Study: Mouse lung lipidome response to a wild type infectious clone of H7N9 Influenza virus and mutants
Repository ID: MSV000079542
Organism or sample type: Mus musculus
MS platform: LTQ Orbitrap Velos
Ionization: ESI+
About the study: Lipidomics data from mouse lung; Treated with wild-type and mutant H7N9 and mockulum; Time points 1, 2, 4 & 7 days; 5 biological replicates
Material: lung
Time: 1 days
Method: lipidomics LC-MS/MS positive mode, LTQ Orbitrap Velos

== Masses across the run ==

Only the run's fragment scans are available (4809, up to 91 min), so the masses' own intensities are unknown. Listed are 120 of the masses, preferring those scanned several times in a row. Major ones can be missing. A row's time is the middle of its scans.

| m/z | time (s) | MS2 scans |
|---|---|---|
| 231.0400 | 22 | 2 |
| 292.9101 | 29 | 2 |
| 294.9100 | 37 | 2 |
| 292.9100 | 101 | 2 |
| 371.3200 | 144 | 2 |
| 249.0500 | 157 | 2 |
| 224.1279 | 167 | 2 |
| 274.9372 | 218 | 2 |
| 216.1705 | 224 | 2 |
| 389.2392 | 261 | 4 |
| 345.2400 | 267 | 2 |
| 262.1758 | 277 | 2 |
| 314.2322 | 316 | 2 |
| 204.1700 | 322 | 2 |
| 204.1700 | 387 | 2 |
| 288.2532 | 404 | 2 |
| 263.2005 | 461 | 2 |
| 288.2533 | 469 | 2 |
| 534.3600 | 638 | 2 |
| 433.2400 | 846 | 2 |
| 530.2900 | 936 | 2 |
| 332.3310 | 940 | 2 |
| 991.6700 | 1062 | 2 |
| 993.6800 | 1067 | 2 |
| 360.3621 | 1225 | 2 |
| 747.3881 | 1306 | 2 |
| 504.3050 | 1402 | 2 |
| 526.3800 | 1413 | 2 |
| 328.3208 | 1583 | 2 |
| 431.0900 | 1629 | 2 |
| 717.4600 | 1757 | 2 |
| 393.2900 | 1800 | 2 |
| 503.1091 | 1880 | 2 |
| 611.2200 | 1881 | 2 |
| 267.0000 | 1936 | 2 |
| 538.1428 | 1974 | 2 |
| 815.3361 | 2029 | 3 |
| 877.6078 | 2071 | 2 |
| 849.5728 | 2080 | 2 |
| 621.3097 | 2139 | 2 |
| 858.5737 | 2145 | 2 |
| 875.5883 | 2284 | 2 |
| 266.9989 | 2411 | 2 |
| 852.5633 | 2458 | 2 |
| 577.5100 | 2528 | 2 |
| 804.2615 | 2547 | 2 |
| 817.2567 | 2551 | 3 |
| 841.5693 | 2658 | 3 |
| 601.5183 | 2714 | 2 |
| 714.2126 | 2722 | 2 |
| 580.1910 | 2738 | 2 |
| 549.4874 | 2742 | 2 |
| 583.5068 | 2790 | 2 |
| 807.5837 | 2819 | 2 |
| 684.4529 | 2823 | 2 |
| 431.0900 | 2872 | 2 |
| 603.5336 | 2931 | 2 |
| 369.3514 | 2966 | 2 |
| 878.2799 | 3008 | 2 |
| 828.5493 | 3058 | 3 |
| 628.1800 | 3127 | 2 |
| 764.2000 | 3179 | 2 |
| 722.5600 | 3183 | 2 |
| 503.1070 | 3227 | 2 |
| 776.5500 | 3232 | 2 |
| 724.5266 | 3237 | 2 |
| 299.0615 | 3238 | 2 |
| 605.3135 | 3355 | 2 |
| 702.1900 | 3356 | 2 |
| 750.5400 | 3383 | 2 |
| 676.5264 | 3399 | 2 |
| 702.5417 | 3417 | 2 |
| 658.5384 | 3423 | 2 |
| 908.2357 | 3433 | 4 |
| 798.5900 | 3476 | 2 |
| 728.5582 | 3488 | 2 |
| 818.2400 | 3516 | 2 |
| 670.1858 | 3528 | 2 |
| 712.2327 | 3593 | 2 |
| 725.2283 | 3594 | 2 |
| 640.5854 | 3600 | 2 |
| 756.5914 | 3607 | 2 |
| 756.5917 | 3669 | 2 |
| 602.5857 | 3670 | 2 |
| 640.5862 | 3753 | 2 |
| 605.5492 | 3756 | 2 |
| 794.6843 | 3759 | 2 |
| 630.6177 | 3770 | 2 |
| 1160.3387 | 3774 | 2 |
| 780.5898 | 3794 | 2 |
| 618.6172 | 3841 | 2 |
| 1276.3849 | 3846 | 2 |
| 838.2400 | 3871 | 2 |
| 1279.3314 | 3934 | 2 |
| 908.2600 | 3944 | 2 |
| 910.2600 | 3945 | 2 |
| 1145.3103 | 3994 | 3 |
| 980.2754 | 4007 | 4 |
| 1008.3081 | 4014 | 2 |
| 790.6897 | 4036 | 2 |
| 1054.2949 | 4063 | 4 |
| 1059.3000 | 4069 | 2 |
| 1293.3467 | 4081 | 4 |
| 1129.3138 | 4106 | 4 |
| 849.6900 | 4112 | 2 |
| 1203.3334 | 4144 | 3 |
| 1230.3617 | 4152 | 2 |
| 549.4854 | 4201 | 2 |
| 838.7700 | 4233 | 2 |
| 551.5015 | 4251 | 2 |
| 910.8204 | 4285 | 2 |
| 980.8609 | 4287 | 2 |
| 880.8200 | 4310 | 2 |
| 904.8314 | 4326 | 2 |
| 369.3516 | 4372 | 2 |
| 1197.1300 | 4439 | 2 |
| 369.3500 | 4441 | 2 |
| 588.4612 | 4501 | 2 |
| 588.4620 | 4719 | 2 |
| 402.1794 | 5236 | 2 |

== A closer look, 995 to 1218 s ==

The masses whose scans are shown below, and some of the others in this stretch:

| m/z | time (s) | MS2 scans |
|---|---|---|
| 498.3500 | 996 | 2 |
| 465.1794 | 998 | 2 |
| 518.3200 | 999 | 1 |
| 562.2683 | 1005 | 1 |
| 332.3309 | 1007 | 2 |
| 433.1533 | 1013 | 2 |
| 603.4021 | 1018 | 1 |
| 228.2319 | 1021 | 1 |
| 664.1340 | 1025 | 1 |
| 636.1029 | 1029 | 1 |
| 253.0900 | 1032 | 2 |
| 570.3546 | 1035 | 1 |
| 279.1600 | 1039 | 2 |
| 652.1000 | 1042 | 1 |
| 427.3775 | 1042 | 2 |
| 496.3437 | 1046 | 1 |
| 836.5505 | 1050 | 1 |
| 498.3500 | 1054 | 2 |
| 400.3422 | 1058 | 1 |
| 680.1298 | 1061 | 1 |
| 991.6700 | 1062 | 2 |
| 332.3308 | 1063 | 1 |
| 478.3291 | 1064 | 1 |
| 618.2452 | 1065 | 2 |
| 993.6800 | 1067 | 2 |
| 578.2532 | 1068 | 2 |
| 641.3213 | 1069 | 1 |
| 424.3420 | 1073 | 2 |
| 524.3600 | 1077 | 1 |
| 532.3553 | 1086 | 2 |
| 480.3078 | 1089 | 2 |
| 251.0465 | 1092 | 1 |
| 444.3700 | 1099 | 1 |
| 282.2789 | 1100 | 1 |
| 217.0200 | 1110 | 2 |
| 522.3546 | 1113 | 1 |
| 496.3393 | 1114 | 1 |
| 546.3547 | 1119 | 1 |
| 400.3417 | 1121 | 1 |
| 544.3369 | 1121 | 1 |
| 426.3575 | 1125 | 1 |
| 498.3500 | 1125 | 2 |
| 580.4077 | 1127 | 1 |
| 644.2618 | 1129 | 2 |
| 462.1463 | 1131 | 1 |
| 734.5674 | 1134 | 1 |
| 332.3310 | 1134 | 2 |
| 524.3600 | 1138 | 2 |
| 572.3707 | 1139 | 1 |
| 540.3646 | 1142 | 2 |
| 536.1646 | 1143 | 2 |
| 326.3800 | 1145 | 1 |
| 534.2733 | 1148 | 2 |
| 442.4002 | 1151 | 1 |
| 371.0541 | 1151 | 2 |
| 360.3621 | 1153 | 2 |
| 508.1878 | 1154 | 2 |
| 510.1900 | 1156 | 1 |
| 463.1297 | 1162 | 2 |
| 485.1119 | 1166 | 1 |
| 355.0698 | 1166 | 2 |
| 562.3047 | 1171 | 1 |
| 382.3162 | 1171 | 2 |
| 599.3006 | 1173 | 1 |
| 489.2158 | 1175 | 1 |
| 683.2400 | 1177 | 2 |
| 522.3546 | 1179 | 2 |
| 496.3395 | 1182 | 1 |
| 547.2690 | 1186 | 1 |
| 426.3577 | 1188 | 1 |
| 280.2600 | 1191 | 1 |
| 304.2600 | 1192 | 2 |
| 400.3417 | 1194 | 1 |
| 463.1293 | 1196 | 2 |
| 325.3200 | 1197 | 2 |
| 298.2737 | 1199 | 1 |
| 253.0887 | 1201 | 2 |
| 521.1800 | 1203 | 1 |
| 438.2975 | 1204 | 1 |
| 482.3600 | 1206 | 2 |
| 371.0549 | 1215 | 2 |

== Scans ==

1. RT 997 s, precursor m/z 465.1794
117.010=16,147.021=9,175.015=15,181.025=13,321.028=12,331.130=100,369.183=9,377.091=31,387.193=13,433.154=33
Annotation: Tentative formulas, best first: C20H35O8P2+, score 0.55. The first would be C20H34O8P2 as [M+H]+. If C20H35O8P2+: assigned ions: 433.154 C19H31O7P2+, 377.091 C15H23O7P2+, 369.183 C19H30O5P+, 321.028 C11H15O7P2+, 181.025 C5H10O5P+, 175.015 C6H8O4P+, 147.021 C5H8O3P+. Losses from the precursor: CH4O to 433.154.

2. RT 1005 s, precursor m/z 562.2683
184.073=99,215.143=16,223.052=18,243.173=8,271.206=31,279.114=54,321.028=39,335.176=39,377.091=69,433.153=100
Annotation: Tentative formulas, best first: C26H46NO8P2+, score 0.13.

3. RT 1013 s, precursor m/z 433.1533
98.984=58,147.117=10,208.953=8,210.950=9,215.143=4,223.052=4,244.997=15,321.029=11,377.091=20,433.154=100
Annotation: Losses from the precursor: C4H8 to 377.091. Low-mass fragments fit 147.117 C11H15+.

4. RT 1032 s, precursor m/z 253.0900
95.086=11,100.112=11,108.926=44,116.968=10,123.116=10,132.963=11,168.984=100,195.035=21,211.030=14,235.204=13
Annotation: Low-mass fragments fit 123.116 C9H15+, 95.086 C7H11+.

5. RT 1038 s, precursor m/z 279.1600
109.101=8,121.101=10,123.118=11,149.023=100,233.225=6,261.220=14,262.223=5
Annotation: C16H23O4+; most likely C16H22O4 as [M+H]+. No structure assigned. Estimated probability 0.96. Likely class: Benzene and substituted derivatives.
Assigned peaks:
m/z 109.101 C8H13+
m/z 121.101 C9H13+
m/z 123.118 C9H15+
m/z 149.023 C8H5O3+

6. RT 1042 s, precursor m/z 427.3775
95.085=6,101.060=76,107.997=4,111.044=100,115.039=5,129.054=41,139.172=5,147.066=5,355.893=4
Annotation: C26H51O4+; most likely C26H50O4 as [M+H]+. No structure assigned. Estimated probability 0.98. Likely class: Fatty Acyls.
Possible structures for C26H50O4 [M+H]+ (probability):
bis(8-methylnonyl) hexanedioate, CC(C)CCCCCCCOC(=O)CCCCC(=O)OCCCCCCCC(C)C 0.21
didecyl hexanedioate, CCCCCCCCCCOC(=O)CCCCC(=O)OCCCCCCCCCC 0.08
bis(5-methyl-2-propan-2-ylhexyl) hexanedioate, CC(C)CCC(COC(=O)CCCCC(=O)OCC(CCC(C)C)C(C)C)C(C)C 0.03
not listed 0.68
Assigned peaks:
m/z 95.085 C7H11+
m/z 101.060 C5H9O2+
m/z 111.044 C6H7O2+
m/z 115.039 C5H7O3+
m/z 129.054 C6H9O3+

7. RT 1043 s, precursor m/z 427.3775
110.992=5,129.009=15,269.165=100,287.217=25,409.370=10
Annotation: Ion formula C26H51O4+; adduct and structure open. A better scan would help confirm this. Some main peaks are unassigned, so the spectrum may be mixed.

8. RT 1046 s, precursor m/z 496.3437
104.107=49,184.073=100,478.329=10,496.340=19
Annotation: Tentative formulas, best first: C31H46NO4+, score 0.61. The first would be C31H45NO4 as [M+H]+. If C31H46NO4+: fragment formulas: 478.329 C31H44NO3+, 104.107 C5H14NO+.

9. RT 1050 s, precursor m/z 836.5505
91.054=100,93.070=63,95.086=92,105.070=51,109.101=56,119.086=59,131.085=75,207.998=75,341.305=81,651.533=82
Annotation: Low-mass fragments fit 131.085 C10H11+, 119.086 C9H11+, 109.101 C8H13+, 105.070 C8H9+, 95.086 C7H11+, 93.070 C7H9+, 91.054 C7H7+. Possible markers: 91.054 (benzyl or tropylium).

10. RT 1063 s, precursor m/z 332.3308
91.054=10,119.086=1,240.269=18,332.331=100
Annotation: [M]+ of C23H42N: Benzyl-dimethyl-tetradecylammonium, CCCCCCCCCCCCCC[N+](C)(C)Cc1ccccc1, or an isomer much like it. Estimated probability 0.97. Likely class: Benzene and substituted derivatives.
Possible structures for C23H42N [M]+ (probability):
Benzyl-dimethyl-tetradecylammonium, CCCCCCCCCCCCCC[N+](C)(C)Cc1ccccc1 0.49
not listed 0.51
Assigned peaks:
m/z 91.054 C7H7+
m/z 119.086 C9H11+
m/z 240.269 C16H34N+
m/z 332.331 precursor

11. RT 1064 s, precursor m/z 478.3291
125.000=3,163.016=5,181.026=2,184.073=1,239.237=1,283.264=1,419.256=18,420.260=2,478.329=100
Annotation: Ion formula C24H49NO6P+; adduct and structure open. Estimated probability 0.99. Likely class: Glycerophospholipids.
Assigned peaks:
m/z 125.000 C2H6O4P+
m/z 163.016 C5H8O4P+
m/z 181.026 C5H10O5P+
m/z 184.073 C5H15NO4P+
m/z 239.237 C16H31O+
m/z 283.264 C18H35O2+
m/z 419.256 C21H40O6P+
m/z 478.329 precursor

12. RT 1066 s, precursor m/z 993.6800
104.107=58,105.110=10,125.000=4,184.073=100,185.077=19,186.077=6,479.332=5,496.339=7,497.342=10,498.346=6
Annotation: Tentative composition C48H101N2O14P2+. The selected precursor is its M+2 isotope peak. Estimated probability 0.62.

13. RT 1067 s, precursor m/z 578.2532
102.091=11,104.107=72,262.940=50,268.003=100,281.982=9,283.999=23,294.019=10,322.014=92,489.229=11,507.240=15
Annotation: Low-mass fragments fit 104.107 C5H14NO+, 102.091 C5H12NO+. Possible markers: 104.107 (choline).

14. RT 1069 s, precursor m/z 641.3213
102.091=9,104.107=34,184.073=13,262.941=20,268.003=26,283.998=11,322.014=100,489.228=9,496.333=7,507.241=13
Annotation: Low-mass fragments fit 104.107 C5H14NO+, 102.091 C5H12NO+. Possible markers: 104.107 (choline).

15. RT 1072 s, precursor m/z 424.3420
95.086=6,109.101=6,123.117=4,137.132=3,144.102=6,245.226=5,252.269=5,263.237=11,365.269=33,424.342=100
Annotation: Tentative composition C25H46NO4+. Estimated probability 0.69. Likely class: Fatty Acyls.
Assigned peaks:
m/z 95.086 C7H11+
m/z 109.101 C8H13+
m/z 123.117 C9H15+
m/z 137.132 C10H17+
m/z 144.102 C7H14NO2+
m/z 245.226 C18H29+
m/z 252.269 C17H34N+
m/z 263.237 C18H31O+
m/z 365.269 C22H37O4+
m/z 424.342 precursor

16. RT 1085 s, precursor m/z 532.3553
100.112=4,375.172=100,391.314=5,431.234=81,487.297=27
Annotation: Tentative formulas, best first: C31H51NO4P+, score 0.12. Losses from the precursor: C2H7N to 487.297.

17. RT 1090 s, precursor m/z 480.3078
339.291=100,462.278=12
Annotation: LPE 18:1, C23H46NO7P, [M+H]+; lysophosphatidylethanolamine by its class-specific fragments. The chain is known only by its carbons and double bonds.

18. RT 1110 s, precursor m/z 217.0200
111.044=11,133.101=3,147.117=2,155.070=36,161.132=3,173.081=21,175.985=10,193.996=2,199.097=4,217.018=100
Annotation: Unknown.

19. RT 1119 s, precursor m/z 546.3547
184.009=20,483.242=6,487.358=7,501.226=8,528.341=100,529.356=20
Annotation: Ion formula C28H53NO7P+; adduct and structure open. A better scan would help confirm this.

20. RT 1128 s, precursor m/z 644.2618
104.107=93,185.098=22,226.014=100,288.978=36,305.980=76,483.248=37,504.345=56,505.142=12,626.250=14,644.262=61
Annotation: Tentative formulas, best first: C28H48NNaO10PS+, score 0.13. Losses from the precursor: H2O to 626.250. Low-mass fragments fit 104.107 C5H14NO+. Possible markers: 104.107 (choline).

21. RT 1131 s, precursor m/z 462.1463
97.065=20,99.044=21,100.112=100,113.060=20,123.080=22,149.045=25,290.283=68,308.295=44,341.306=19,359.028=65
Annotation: Low-mass fragments fit 113.060 C6H9O2+, 100.112 C6H14N+, 99.044 C5H7O2+, 97.065 C6H9O+.

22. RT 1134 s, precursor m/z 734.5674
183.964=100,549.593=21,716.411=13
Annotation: Tentative composition C40H81NO8P+. A better scan would help confirm this. Estimated probability 0.80.
Assigned peaks:
m/z 183.964 C2H3NO7P+

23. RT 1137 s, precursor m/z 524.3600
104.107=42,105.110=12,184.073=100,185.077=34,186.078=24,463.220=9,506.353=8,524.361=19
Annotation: Tentative composition C26H53NO7P+. The selected precursor is its M+2 isotope peak. Estimated probability 0.70.

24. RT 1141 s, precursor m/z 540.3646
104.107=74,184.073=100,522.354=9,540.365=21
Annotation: C26H55NO8P+; most likely C26H54NO8P as [M+H]+. No structure assigned. Estimated probability 0.91. Likely class: Glycerophospholipids.
Assigned peaks:
m/z 104.107 C5H14NO+
m/z 184.073 C5H15NO4P+
m/z 522.354 C26H53NO7P+
m/z 540.365 precursor

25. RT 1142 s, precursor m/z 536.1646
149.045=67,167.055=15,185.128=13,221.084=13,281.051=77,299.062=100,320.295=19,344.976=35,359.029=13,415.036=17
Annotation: No confident match or formula.

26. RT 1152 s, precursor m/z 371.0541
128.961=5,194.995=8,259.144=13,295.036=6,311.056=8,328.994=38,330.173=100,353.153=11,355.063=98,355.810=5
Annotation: Likely metal adduct ion. A better scan would help confirm this. Estimated probability 0.76.

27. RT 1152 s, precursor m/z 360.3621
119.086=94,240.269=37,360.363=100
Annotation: Ion formula C25H46N+; adduct and structure open. Estimated probability 1.00. Likely class: Benzene and substituted derivatives.
Assigned peaks:
m/z 119.086 C9H11+
m/z 240.269 C16H34N+
m/z 360.363 precursor

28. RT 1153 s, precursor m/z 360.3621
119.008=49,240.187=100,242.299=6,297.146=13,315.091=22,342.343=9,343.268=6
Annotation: Ion formula C25H46N+; adduct and structure open. A better scan would help confirm this. Some main peaks are unassigned, so the spectrum may be mixed.

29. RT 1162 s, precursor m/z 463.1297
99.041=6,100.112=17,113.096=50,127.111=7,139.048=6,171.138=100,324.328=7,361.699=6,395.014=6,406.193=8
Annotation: Tentative formulas, best first: C16H23N4O12+, score 0.21. Low-mass fragments fit 113.096 C7H13O+, 100.112 C6H14N+.

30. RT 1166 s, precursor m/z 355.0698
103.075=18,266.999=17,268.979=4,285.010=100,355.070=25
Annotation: Likely siloxane background ion. Estimated probability 0.95.

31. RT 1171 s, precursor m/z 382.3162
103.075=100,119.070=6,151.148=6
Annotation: Low-mass fragments fit 151.148 C11H19+, 119.070 C5H11O3+, 103.075 C5H11O2+.

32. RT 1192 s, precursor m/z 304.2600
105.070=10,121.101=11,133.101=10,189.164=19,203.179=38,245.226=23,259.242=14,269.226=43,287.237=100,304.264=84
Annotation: Tentative composition C20H34NO+. Estimated probability 0.80.
Assigned peaks:
m/z 105.070 C8H9+
m/z 121.101 C9H13+
m/z 133.101 C10H13+
m/z 189.164 C14H21+
m/z 203.179 C15H23+
m/z 245.226 C18H29+
m/z 259.242 C19H31+
m/z 269.226 C20H29+
m/z 287.237 C20H31O+
m/z 304.264 precursor

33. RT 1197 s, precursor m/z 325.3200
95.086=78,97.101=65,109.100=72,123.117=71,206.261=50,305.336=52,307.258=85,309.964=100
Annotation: Tentative composition C20H41N2O+.

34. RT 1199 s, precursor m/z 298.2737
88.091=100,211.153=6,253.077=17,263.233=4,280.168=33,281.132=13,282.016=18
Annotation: Tentative composition C18H36NO2+. Some main peaks are unassigned, so the spectrum may be mixed.

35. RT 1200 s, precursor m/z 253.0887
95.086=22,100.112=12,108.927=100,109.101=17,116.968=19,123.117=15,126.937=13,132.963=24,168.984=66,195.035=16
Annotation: Low-mass fragments fit 123.117 C9H15+, 109.101 C8H13+, 95.086 C7H11+.

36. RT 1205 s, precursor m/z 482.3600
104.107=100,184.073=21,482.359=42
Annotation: C24H52NO6P, seen as [M+H]+: LPC O-16:0. The isomer PC O-16:0 fits about as well. Class: ether lysophosphatidylcholine.
Assigned peaks:
m/z 104.107 C5H14NO+
m/z 184.073 C5H15NO4P+
m/z 482.359 precursor

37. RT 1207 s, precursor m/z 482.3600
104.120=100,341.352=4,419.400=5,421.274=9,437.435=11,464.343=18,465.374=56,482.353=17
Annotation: Ion formula C24H53NO6P+; adduct and structure open. A better scan would help confirm this. Some main peaks are unassigned, so the spectrum may be mixed.

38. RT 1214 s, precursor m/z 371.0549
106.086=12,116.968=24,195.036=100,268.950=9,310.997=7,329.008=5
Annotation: Likely metal adduct ion. Estimated probability 0.78.

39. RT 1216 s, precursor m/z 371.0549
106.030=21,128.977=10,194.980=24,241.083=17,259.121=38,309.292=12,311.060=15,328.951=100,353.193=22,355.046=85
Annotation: Likely metal adduct ion. A better scan would help confirm this. Estimated probability 0.76.

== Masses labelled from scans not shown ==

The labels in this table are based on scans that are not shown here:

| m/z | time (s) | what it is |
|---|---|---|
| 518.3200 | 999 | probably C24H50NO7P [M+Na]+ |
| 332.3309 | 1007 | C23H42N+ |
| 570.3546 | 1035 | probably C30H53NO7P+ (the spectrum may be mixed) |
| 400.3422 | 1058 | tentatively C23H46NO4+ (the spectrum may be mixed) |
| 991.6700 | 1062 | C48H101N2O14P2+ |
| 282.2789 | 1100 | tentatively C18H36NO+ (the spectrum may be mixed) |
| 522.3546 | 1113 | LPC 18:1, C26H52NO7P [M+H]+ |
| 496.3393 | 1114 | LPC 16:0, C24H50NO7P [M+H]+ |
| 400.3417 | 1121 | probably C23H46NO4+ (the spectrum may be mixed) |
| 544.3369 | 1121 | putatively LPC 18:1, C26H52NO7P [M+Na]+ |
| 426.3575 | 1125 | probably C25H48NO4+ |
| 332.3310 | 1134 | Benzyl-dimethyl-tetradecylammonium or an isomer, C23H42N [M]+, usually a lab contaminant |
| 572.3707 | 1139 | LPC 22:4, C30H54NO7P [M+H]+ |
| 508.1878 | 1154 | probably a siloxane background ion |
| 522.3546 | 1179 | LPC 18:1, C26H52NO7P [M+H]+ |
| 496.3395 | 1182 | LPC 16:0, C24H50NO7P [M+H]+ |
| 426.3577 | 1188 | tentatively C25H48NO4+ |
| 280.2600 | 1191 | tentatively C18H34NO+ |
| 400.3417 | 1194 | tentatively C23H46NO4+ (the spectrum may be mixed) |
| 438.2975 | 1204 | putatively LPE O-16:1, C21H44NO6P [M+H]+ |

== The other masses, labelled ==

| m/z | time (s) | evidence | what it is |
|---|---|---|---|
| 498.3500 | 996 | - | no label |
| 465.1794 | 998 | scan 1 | no label |
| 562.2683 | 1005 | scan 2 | no label |
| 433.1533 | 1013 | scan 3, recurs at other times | no label (perhaps background, or a peak's tail) |
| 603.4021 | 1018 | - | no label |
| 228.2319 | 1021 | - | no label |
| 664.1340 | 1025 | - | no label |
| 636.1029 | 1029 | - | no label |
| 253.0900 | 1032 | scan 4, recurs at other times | no label (perhaps background, or a peak's tail) |
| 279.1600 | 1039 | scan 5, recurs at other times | probably C16H22O4 [M+H]+ (perhaps background, or a peak's tail) |
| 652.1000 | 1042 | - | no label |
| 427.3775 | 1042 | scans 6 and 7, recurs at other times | probably C26H50O4 [M+H]+ (perhaps background, or a peak's tail) |
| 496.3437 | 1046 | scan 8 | no label |
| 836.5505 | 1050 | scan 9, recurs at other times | no label (perhaps background, or a peak's tail) |
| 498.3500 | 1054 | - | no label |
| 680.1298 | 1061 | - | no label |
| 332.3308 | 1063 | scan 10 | Benzyl-dimethyl-tetradecylammonium or an isomer, C23H42N [M]+, usually a lab contaminant |
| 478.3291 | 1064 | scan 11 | C24H49NO6P+ |
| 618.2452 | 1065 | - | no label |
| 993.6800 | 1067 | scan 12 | perhaps an isotope peak of C48H101N2O14P2+ |
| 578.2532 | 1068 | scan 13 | no label |
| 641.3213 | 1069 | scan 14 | no label |
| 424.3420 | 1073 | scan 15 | tentatively C25H46NO4+ |
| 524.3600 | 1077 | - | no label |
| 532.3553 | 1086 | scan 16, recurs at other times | no label (perhaps background, or a peak's tail) |
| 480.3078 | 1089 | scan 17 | LPE 18:1, C23H46NO7P [M+H]+ |
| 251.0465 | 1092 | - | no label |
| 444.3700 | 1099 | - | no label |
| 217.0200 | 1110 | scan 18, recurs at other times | no label (perhaps background, or a peak's tail) |
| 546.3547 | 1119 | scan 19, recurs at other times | probably C28H53NO7P+ (perhaps background, or a peak's tail) |
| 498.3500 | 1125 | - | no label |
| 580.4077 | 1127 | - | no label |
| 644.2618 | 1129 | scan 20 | no label |
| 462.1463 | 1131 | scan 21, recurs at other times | no label (perhaps background, or a peak's tail) |
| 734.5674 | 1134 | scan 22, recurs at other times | tentatively C40H81NO8P+ (perhaps background, or a peak's tail) |
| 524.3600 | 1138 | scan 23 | perhaps an isotope peak of C26H53NO7P+ |
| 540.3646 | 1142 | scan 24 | probably C26H54NO8P [M+H]+ |
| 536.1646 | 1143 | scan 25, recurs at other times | no label (perhaps background, or a peak's tail) |
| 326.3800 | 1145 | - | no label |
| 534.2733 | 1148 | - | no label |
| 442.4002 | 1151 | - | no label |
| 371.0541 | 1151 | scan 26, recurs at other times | probably a metal adduct ion (perhaps background, or a peak's tail) |
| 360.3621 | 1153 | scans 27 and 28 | C25H46N+ |
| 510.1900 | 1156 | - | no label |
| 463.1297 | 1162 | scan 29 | no label |
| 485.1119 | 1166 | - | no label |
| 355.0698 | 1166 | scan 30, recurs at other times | probably a siloxane background ion (perhaps background, or a peak's tail) |
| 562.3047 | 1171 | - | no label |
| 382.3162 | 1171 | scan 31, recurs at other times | no label (perhaps background, or a peak's tail) |
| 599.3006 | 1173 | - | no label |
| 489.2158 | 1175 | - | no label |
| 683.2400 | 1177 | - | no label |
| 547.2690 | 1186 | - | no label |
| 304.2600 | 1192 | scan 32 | tentatively C20H34NO+ |
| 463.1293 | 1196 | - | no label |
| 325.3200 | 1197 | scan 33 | tentatively C20H41N2O+ |
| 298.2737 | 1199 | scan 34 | tentatively C18H36NO2+ (the spectrum may be mixed) |
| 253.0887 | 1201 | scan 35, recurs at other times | no label (perhaps background, or a peak's tail) |
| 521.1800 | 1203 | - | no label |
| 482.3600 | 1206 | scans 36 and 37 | putatively LPC O-16:0 or an isomer, C24H52NO6P [M+H]+ |
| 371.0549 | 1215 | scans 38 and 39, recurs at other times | probably a metal adduct ion (perhaps background, or a peak's tail) |